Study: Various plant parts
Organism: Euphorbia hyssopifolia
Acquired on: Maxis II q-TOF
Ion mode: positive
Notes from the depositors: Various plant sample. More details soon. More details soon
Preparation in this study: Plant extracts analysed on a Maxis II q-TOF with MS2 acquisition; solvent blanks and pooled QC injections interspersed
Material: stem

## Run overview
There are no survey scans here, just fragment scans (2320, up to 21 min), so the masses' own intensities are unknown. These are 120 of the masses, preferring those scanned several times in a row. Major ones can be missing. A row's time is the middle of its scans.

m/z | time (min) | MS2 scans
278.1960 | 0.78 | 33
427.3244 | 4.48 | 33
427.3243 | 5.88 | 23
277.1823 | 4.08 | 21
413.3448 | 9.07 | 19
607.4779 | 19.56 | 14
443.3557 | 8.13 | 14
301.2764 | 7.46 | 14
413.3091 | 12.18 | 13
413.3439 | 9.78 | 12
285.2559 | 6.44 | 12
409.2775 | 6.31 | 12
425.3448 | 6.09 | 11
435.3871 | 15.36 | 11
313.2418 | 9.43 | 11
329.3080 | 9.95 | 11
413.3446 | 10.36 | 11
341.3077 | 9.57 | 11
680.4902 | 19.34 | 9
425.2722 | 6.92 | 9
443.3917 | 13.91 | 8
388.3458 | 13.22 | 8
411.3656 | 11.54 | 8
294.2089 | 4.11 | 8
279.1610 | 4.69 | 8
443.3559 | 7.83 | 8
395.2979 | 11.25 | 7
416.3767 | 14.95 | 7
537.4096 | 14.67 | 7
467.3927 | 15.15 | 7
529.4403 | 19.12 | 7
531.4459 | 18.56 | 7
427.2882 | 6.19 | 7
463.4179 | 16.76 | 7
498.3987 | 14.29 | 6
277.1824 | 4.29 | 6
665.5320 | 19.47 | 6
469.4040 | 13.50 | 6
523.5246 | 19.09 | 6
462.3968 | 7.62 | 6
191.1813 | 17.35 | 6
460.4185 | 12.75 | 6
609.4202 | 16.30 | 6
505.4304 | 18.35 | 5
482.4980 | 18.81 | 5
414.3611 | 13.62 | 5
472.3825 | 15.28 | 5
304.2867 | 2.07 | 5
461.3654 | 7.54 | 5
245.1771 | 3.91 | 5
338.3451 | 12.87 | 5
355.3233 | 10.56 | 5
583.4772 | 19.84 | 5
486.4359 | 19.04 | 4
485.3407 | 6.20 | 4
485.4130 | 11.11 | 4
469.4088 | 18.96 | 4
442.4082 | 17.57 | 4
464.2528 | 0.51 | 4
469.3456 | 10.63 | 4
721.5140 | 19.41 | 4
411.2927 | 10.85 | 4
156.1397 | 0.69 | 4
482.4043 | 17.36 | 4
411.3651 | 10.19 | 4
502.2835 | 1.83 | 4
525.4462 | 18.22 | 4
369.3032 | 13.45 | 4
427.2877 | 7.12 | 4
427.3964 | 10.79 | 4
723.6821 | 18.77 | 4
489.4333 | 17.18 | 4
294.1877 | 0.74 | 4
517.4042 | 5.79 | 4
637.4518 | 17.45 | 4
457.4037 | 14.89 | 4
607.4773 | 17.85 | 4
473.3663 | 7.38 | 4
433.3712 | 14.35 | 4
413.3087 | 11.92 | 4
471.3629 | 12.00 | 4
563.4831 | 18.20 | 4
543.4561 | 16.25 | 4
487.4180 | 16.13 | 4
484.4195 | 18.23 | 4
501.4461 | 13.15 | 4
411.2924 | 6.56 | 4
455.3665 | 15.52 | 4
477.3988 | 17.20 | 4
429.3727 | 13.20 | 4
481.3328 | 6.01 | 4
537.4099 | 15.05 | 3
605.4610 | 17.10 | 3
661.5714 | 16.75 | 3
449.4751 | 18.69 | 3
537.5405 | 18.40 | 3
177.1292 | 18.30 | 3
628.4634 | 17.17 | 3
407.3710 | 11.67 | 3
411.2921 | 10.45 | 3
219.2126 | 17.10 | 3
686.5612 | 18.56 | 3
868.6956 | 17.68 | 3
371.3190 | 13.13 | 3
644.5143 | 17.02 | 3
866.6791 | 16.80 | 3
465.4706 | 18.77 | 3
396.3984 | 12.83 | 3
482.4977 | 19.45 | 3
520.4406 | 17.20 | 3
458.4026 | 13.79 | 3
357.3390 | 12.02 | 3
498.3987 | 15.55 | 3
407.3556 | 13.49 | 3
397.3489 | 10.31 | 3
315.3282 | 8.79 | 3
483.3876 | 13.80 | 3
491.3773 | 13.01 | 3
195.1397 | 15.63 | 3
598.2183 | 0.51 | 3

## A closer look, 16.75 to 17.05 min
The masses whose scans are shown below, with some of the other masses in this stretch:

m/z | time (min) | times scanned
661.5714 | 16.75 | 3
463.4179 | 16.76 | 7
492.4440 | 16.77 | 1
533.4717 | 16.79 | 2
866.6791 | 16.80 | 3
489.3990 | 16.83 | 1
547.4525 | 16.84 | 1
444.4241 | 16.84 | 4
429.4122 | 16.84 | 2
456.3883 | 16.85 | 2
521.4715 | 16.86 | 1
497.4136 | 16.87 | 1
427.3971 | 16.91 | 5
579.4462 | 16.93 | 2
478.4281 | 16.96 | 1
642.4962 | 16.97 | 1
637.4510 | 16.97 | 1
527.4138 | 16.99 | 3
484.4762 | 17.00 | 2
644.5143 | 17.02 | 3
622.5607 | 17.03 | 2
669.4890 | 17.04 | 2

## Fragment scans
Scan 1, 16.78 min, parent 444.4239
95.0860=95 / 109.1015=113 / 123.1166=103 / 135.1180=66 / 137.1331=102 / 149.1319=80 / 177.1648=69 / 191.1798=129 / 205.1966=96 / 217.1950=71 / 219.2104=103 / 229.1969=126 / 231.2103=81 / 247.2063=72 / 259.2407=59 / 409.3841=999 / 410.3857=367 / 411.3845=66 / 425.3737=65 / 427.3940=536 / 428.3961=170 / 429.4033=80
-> Likely formula C30H50O ([M+NH4]+, ion C30H54NO+). Confidence 0.86. Likely class: Prenol lipids.
Annotated peaks: 95.0860 = C7H11+; 109.1015 = C8H13+; 137.1331 = C10H17+; 191.1798 = C14H23+; 217.1950 = C16H25+; 219.2104 = C16H27+; 231.2103 = C17H27+; 247.2063 = C17H27O+; 259.2407 = C19H31+; 409.3841 = C30H49+ (H2O + NH3 lost); 427.3940 = C30H51O+ (NH3 lost)

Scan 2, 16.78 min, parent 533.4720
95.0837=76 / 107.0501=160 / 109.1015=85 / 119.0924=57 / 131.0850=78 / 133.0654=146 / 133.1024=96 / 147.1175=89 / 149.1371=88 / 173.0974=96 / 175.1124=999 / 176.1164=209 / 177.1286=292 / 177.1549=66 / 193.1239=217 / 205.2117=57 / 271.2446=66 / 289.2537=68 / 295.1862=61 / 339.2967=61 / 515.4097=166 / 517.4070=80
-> Small ions: 131.0850 C10H11+, 109.1015 C8H13+. Ranked ion formulas (unconfirmed): C33H61N2O3+, score 0.21.

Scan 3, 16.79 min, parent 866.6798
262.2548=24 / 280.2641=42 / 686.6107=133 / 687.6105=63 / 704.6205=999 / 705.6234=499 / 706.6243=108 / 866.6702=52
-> Tentatively the lipid HexCer 44:3;O5 (C50H93NO11, [M+H-H2O]+). Confidence 0.50.
Annotated peaks: 280.2641 = C18H34NO+; 686.6107 = C44H80NO4+; 704.6205 = C44H82NO5+; 866.6702 = C50H92NO10+ precursor

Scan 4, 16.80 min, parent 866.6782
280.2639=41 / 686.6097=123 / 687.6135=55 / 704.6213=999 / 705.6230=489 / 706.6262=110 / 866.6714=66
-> Tentatively the lipid HexCer 44:3;O5 (C50H93NO11, [M+H-H2O]+). Confidence 0.50.
Annotated peaks: 280.2639 = C18H34NO+; 686.6097 = C44H80NO4+; 704.6213 = C44H82NO5+; 866.6714 = C50H92NO10+ precursor

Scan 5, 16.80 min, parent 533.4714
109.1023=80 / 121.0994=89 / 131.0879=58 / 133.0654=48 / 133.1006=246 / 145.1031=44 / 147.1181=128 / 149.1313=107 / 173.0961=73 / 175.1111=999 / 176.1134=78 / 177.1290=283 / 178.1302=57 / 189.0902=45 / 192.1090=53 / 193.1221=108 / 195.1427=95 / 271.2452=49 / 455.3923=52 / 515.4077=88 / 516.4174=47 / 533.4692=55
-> Small ions: 133.1006 C10H13+. Ranked ion formulas (unconfirmed): C33H61N2O3+, score 0.26; C31H66O4P+, score 0.09.

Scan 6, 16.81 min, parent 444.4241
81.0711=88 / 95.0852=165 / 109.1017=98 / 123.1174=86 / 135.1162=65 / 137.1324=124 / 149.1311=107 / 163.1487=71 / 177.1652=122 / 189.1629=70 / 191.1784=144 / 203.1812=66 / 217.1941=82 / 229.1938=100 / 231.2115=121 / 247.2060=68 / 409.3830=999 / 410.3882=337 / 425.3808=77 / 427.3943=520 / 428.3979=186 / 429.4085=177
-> Likely formula C30H50O ([M+NH4]+, ion C30H54NO+). Confidence 0.86. Likely class: Prenol lipids.
Annotated peaks: 95.0852 = C7H11+; 109.1017 = C8H13+; 137.1324 = C10H17+; 189.1629 = C14H21+; 191.1784 = C14H23+; 217.1941 = C16H25+; 231.2115 = C17H27+; 247.2060 = C17H27O+; 409.3830 = C30H49+ (H2O + NH3 lost); 427.3943 = C30H51O+ (NH3 lost)

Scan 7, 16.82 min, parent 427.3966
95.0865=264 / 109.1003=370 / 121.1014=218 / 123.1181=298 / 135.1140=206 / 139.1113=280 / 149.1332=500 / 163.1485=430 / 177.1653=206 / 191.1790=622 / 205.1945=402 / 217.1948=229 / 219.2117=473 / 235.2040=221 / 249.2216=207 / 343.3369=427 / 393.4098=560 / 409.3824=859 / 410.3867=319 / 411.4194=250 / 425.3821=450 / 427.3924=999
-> Composition C30H51O+; not identified further. Confidence 1.00. Likely class: Prenol lipids.
Chance of each structure for C30H50O [M+H]+: cycloartenol, CC(C)=CCCC(C)C1CCC2(C)C3CCC4C(C)(C)C(O)CCC45CC35CCC12C (20%); 3-Epilupeol, C=C(C)C1CCC2(C)CCC3(C)C(CCC4C5(C)CCC(O)C(C)(C)C5CCC43C)C12 (6%); none of these (74%)
Annotated peaks: 109.1003 = C8H13+; 139.1113 = C9H15O+; 191.1790 = C14H23+; 205.1945 = C15H25+; 217.1948 = C16H25+; 219.2117 = C16H27+; 249.2216 = C17H29O+; 343.3369 = C25H43+ (C5H8O lost); 409.3824 = C30H49+ (H2O lost); 427.3924 = C30H51O+ precursor

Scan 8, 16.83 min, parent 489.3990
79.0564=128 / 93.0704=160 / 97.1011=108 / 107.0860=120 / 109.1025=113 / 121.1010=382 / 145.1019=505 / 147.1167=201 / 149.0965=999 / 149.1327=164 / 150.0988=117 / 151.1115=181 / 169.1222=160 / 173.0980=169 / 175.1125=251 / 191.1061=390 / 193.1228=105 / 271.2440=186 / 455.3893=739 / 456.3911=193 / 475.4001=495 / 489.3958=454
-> Ranked ion formulas (unconfirmed): C31H53O4+, score 0.54. If right, neutral C31H52O4, [M+H]+. Assuming C31H53O4+: assigned ions: 193.1228 C12H17O2+, 191.1061 C12H15O2+, 175.1125 C12H15O+, 169.1222 C10H17O2+, 151.1115 C10H15O+, 149.0965 C10H13O+, 145.1019 C11H13+, 107.0860 C8H11+, 97.1011 C7H13+, 93.0704 C7H9+.

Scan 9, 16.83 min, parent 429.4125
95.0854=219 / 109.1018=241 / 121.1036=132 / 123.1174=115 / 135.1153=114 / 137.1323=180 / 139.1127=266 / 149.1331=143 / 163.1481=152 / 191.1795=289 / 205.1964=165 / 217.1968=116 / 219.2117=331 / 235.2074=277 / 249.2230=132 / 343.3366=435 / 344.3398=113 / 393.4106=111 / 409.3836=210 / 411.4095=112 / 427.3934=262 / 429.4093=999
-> Likely formula C30H52O ([M+H]+, ion C30H53O+).

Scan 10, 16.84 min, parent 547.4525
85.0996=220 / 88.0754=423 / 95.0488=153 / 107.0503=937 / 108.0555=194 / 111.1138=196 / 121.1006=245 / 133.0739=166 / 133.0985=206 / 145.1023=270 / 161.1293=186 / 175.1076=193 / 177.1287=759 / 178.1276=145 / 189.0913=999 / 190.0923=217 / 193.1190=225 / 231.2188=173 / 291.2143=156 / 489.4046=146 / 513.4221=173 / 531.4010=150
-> Small ions: 88.0754 C4H10NO+.

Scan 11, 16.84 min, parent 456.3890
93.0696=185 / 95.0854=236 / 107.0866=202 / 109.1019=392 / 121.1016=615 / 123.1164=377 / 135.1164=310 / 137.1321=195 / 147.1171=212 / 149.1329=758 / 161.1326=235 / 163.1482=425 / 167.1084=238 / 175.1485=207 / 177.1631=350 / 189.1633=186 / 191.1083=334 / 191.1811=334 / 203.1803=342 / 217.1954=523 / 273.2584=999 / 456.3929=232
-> Likely formula C30H46O2 ([M+NH4]+, ion C30H50NO2+). Confidence 0.79. Likely class: Prenol lipids.
Annotated peaks: 93.0696 = C7H9+; 95.0854 = C7H11+; 109.1019 = C8H13+; 137.1321 = C10H17+; 161.1326 = C12H17+; 175.1485 = C13H19+; 177.1631 = C13H21+; 189.1633 = C14H21+; 217.1954 = C16H25+; 273.2584 = C20H33+

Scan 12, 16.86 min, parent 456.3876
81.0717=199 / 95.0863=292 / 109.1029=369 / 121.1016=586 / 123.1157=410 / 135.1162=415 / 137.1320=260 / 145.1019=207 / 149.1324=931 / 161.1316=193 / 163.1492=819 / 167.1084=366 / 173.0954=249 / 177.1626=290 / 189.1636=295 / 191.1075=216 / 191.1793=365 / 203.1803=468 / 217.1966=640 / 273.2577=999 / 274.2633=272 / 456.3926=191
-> Likely formula C30H46O2 ([M+NH4]+, ion C30H50NO2+). Confidence 0.80. Likely class: Prenol lipids.
Annotated peaks: 95.0863 = C7H11+; 137.1320 = C10H17+; 145.1019 = C11H13+; 161.1316 = C12H17+; 173.0954 = C12H13O+; 189.1636 = C14H21+; 191.1075 = C12H15O2+; 191.1793 = C14H23+; 273.2577 = C20H33+

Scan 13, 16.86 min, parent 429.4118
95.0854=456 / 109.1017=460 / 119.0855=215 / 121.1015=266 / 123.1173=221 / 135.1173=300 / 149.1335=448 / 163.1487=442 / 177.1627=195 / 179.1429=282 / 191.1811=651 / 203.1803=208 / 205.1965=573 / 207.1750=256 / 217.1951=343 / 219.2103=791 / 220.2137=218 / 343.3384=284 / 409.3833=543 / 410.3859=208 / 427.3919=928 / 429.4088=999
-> Likely formula C30H52O ([M+H]+, ion C30H53O+).

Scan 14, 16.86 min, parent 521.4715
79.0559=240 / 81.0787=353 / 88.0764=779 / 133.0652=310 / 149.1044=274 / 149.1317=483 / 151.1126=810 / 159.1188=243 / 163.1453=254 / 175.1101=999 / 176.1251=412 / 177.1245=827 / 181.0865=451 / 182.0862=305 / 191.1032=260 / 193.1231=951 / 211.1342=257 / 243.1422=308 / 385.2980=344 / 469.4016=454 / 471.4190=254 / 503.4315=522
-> Small ions: 88.0764 C4H10NO+.

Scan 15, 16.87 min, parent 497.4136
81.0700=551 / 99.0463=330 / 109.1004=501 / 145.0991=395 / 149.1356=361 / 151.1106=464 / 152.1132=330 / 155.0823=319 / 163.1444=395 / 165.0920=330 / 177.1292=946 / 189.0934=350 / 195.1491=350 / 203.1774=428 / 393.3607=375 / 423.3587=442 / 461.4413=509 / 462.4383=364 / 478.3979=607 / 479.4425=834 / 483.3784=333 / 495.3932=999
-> Best ion formula, uncertain: C32H53N2O2+. This ion alone may not settle the call.

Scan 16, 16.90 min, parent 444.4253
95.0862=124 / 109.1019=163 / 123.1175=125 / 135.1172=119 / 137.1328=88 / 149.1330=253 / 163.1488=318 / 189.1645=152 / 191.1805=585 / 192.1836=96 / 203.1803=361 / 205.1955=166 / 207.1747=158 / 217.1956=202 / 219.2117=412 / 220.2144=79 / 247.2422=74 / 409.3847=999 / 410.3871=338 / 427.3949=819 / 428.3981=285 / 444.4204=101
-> Likely formula C30H50O ([M+NH4]+, ion C30H54NO+). Confidence 0.75.
Chance of each structure for C30H50O [M+NH4]+: beta-amyrin, CC1(C)CCC2(C)CCC3(C)C(=CCC4C5(C)CCC(O)C(C)(C)C5CCC43C)C2C1 (22%); CC(C)C1=C2CCC3(C)C(CCC4C5(C)CCC(O)C(C)(C)C5CCC43C)C2(C)CC1 (4%); none of these (74%)
Annotated peaks: 95.0862 = C7H11+; 109.1019 = C8H13+; 137.1328 = C10H17+; 189.1645 = C14H21+; 205.1955 = C15H25+; 207.1747 = C14H23O+; 217.1956 = C16H25+; 219.2117 = C16H27+; 247.2422 = C18H31+; 409.3847 = C30H49+ (H2O + NH3 lost); 427.3949 = C30H51O+ (NH3 lost); 444.4204 = C30H54NO+ precursor

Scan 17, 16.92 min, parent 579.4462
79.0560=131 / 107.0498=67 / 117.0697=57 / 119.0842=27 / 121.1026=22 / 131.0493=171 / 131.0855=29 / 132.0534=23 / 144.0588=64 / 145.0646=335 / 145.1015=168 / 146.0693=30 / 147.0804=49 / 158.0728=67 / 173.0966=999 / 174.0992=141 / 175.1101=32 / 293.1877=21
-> Best ion formula, uncertain: C38H59O4+. This ion alone may not settle the call. Confidence 0.60.
Annotated peaks: 107.0498 = C7H7O+; 117.0697 = C9H9+; 131.0493 = C9H7O+; 145.0646 = C10H9O+; 145.1015 = C11H13+; 147.0804 = C10H11O+; 173.0966 = C12H13O+

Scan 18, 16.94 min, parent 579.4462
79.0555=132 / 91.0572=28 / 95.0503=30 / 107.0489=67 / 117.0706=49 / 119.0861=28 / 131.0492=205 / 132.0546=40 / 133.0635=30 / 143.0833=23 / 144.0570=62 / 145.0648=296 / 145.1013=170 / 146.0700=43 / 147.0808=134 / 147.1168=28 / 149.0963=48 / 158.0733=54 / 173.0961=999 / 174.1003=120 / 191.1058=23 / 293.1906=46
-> Best ion formula, uncertain: C38H59O4+. This ion alone may not settle the call. Confidence 0.67.
Annotated peaks: 107.0489 = C7H7O+; 117.0706 = C9H9+; 131.0492 = C9H7O+; 145.0648 = C10H9O+; 145.1013 = C11H13+; 147.0808 = C10H11O+; 149.0963 = C10H13O+; 173.0961 = C12H13O+; 293.1906 = C21H25O+

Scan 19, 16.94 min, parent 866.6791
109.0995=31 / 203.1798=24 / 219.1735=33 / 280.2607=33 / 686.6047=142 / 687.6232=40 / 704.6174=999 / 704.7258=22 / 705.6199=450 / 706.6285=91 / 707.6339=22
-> Best ion formula, uncertain: C50H92NO10+. Confidence 0.50.
Annotated peaks: 704.6174 = C44H82NO5+

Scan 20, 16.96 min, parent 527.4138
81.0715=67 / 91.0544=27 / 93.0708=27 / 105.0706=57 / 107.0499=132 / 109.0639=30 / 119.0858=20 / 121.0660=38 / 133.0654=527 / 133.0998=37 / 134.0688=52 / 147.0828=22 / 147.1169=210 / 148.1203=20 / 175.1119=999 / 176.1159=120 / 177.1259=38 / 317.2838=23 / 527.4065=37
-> Small ions: 107.0499 C7H7O+, 105.0706 C8H9+.

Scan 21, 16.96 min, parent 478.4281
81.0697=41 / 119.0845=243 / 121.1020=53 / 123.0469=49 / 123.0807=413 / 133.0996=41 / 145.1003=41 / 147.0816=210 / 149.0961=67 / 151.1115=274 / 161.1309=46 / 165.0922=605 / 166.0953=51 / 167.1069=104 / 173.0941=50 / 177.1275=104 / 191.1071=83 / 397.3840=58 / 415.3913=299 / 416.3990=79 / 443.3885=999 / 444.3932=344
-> Best ion formula, uncertain: C30H56NO3+. Confidence 0.65.
Annotated peaks: 81.0697 = C6H9+; 119.0845 = C9H11+; 123.0807 = C8H11O+; 145.1003 = C11H13+; 149.0961 = C10H13O+; 151.1115 = C10H15O+; 167.1069 = C10H15O2+; 177.1275 = C12H17O+; 191.1071 = C12H15O2+; 397.3840 = C29H49+; 415.3913 = C29H51O+ (CH5NO2 lost); 443.3885 = C30H51O2+ (H2O + NH3 lost)

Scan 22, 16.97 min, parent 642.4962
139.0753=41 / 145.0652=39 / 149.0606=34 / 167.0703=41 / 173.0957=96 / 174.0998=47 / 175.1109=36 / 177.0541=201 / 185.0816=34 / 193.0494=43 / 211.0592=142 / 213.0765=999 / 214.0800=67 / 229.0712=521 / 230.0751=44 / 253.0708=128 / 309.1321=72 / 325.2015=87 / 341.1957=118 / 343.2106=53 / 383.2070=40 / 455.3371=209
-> Best ion formula, uncertain: C36H68NO8+. A better scan would help confirm this. Confidence 0.64.
Annotated peaks: 139.0753 = C8H11O2+; 167.0703 = C9H11O3+; 173.0957 = C12H13O+; 177.0541 = C10H9O3+; 193.0494 = C10H9O4+; 211.0592 = C10H11O5+; 213.0765 = C10H13O5+; 229.0712 = C10H13O6+; 253.0708 = C12H13O6+; 309.1321 = C16H21O6+; 325.2015 = C18H29O5+; 341.1957 = C18H29O6+; 343.2106 = C18H31O6+; 455.3371 = C26H47O6+

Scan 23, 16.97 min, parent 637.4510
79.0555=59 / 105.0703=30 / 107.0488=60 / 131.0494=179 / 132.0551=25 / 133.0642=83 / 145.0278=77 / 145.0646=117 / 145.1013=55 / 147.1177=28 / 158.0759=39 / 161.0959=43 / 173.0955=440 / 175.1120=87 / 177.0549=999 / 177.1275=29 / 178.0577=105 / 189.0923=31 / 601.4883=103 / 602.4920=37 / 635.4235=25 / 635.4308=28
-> Best ion formula, uncertain: C40H61O6+. Confidence 0.71.
Annotated peaks: 107.0488 = C7H7O+; 131.0494 = C9H7O+; 133.0642 = C9H9O+; 145.0278 = C9H5O2+; 145.0646 = C10H9O+; 145.1013 = C11H13+; 161.0959 = C11H13O+; 173.0955 = C12H13O+; 175.1120 = C12H15O+; 177.0549 = C10H9O3+

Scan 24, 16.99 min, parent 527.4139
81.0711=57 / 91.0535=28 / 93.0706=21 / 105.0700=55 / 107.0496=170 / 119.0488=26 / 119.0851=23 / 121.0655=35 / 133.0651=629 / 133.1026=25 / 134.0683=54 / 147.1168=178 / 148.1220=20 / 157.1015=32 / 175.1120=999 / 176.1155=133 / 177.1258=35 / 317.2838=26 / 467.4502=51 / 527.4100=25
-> Small ions: 107.0496 C7H7O+, 105.0700 C8H9+.

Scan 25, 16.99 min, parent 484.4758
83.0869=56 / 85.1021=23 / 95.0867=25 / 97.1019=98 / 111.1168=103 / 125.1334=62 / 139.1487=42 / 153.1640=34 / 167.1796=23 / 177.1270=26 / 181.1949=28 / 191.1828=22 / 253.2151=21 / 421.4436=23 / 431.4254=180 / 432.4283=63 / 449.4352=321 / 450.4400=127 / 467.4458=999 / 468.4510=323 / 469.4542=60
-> Likely formula C30H58O3 ([M+NH4]+, ion C30H62NO3+). Confidence 0.98.
Annotated peaks: 97.1019 = C7H13+; 111.1168 = C8H15+; 125.1334 = C9H17+; 139.1487 = C10H19+; 431.4254 = C30H55O+ (2 H2O + NH3 lost); 449.4352 = C30H57O2+ (H2O + NH3 lost); 467.4458 = C30H59O3+ (NH3 lost)

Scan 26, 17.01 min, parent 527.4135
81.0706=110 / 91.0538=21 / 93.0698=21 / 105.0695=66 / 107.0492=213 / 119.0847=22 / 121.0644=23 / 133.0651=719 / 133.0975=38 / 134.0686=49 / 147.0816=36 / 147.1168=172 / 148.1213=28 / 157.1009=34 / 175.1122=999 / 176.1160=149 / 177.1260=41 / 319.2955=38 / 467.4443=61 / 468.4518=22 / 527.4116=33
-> Small ions: 107.0492 C7H7O+, 105.0695 C8H9+, 81.0706 C6H9+.

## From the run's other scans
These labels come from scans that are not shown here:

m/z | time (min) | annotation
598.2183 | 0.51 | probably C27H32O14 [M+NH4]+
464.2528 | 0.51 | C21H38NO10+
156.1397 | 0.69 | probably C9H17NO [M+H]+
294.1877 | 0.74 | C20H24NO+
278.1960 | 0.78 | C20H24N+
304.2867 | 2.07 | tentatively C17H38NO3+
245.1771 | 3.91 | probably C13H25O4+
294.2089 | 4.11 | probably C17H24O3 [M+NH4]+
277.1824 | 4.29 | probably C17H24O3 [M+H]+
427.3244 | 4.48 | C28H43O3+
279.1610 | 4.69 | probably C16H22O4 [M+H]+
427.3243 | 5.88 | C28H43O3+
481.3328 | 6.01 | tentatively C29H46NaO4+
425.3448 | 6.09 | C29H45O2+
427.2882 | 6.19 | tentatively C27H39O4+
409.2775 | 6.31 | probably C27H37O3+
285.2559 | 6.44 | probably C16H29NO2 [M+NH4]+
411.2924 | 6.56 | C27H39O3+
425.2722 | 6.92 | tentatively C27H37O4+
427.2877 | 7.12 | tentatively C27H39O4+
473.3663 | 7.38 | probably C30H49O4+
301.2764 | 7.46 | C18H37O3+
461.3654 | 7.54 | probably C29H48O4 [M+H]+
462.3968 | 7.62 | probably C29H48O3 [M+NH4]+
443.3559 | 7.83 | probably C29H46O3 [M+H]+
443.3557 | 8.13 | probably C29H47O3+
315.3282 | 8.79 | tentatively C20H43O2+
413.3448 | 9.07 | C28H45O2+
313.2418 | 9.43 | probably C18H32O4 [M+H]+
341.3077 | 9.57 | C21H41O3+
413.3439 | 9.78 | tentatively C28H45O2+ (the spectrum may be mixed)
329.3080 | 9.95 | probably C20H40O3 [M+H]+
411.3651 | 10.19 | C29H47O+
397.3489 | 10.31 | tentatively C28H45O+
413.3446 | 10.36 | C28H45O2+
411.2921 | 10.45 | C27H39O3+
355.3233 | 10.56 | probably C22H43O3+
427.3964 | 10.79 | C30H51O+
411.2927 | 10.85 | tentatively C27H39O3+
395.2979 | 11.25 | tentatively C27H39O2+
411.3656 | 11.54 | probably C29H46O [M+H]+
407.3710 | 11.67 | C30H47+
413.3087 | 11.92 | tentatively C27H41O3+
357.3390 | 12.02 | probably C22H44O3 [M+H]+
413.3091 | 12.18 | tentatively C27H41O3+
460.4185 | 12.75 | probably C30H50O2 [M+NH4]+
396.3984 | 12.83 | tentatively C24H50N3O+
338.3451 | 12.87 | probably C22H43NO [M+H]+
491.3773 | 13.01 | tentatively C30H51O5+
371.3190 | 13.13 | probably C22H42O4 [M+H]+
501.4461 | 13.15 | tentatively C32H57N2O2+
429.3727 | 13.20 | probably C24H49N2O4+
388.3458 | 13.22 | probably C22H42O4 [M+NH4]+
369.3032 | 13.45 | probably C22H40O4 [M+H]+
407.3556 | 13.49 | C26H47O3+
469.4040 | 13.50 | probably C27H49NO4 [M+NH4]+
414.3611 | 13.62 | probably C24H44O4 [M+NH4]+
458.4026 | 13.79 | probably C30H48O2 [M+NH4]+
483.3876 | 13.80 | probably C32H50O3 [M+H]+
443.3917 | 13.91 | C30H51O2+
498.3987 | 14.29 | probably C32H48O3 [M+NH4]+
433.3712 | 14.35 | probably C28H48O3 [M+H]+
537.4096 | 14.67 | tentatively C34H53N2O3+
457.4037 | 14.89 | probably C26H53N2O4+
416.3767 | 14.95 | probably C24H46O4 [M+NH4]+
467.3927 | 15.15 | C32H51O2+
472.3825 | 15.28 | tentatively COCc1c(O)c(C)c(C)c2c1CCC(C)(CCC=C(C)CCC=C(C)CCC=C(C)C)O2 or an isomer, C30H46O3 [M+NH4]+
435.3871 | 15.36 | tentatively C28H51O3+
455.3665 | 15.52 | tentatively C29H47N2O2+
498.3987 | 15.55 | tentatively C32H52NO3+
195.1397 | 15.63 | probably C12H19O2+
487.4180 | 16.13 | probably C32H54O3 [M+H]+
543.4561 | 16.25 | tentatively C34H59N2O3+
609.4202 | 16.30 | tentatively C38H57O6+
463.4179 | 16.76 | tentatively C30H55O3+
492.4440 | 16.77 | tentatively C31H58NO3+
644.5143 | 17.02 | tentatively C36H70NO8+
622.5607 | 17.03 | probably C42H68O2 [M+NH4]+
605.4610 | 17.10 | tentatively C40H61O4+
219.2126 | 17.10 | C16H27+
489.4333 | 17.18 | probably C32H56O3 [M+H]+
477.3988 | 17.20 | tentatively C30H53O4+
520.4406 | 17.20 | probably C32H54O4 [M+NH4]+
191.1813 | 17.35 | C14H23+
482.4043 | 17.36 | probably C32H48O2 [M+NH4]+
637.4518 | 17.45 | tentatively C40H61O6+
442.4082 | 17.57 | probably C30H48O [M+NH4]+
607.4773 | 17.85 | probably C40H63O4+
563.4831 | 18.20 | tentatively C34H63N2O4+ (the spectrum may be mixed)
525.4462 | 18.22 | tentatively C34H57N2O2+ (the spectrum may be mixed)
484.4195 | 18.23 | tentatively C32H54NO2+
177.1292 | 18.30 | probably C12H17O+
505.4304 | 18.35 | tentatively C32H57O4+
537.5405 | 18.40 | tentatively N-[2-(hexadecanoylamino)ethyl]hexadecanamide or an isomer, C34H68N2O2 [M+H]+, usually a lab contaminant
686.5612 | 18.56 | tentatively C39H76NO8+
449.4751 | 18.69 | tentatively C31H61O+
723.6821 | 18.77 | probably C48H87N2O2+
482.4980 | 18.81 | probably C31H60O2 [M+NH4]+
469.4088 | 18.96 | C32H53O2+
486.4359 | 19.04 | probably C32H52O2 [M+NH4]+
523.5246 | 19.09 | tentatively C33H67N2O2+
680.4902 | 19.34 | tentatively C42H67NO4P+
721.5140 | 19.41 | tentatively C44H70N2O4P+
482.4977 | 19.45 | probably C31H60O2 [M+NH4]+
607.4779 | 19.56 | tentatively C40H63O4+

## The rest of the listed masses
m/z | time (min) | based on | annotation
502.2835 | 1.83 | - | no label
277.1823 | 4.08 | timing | probably [M+H]+ of the molecule that gives 294.2089 (C17H24O3)
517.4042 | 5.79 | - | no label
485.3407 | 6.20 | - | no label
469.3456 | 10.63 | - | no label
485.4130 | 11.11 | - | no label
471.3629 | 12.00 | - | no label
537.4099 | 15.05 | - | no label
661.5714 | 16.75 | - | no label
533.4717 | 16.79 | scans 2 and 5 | no label
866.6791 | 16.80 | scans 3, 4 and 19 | tentatively HexCer 44:3;O5, C50H93NO11 [M+H-H2O]+
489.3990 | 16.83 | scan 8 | no label
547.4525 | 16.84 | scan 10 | no label
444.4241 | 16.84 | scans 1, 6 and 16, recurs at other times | probably C30H50O [M+NH4]+ (perhaps background, or a peak's tail)
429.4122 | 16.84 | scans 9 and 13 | probably C30H52O [M+H]+
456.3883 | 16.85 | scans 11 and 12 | probably C30H46O2 [M+NH4]+
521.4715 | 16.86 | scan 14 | no label
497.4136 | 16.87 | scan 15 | tentatively C32H53N2O2+
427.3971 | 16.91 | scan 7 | C30H51O+
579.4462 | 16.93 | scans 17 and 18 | tentatively C38H59O4+
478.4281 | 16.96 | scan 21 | tentatively C30H56NO3+
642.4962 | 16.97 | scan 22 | tentatively C36H68NO8+
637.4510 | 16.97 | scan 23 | tentatively C40H61O6+
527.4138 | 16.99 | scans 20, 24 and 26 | no label
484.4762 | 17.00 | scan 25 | probably C30H58O3 [M+NH4]+
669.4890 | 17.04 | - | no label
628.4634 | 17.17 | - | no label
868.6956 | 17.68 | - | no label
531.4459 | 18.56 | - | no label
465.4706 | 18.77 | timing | probably [M+H]+ of the molecule that gives 482.4980 (C31H60O2)
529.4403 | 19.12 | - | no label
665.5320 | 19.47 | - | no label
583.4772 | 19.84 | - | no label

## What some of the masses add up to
- At 4.11 min, 2 masses probably come from one molecule, C17H24O3: 294.2089 [M+NH4]+ and 277.1823 [M+H]+.
- At 18.81 min, 2 masses probably come from one molecule, C31H60O2: 482.4980 [M+NH4]+ and 465.4706 [M+H]+.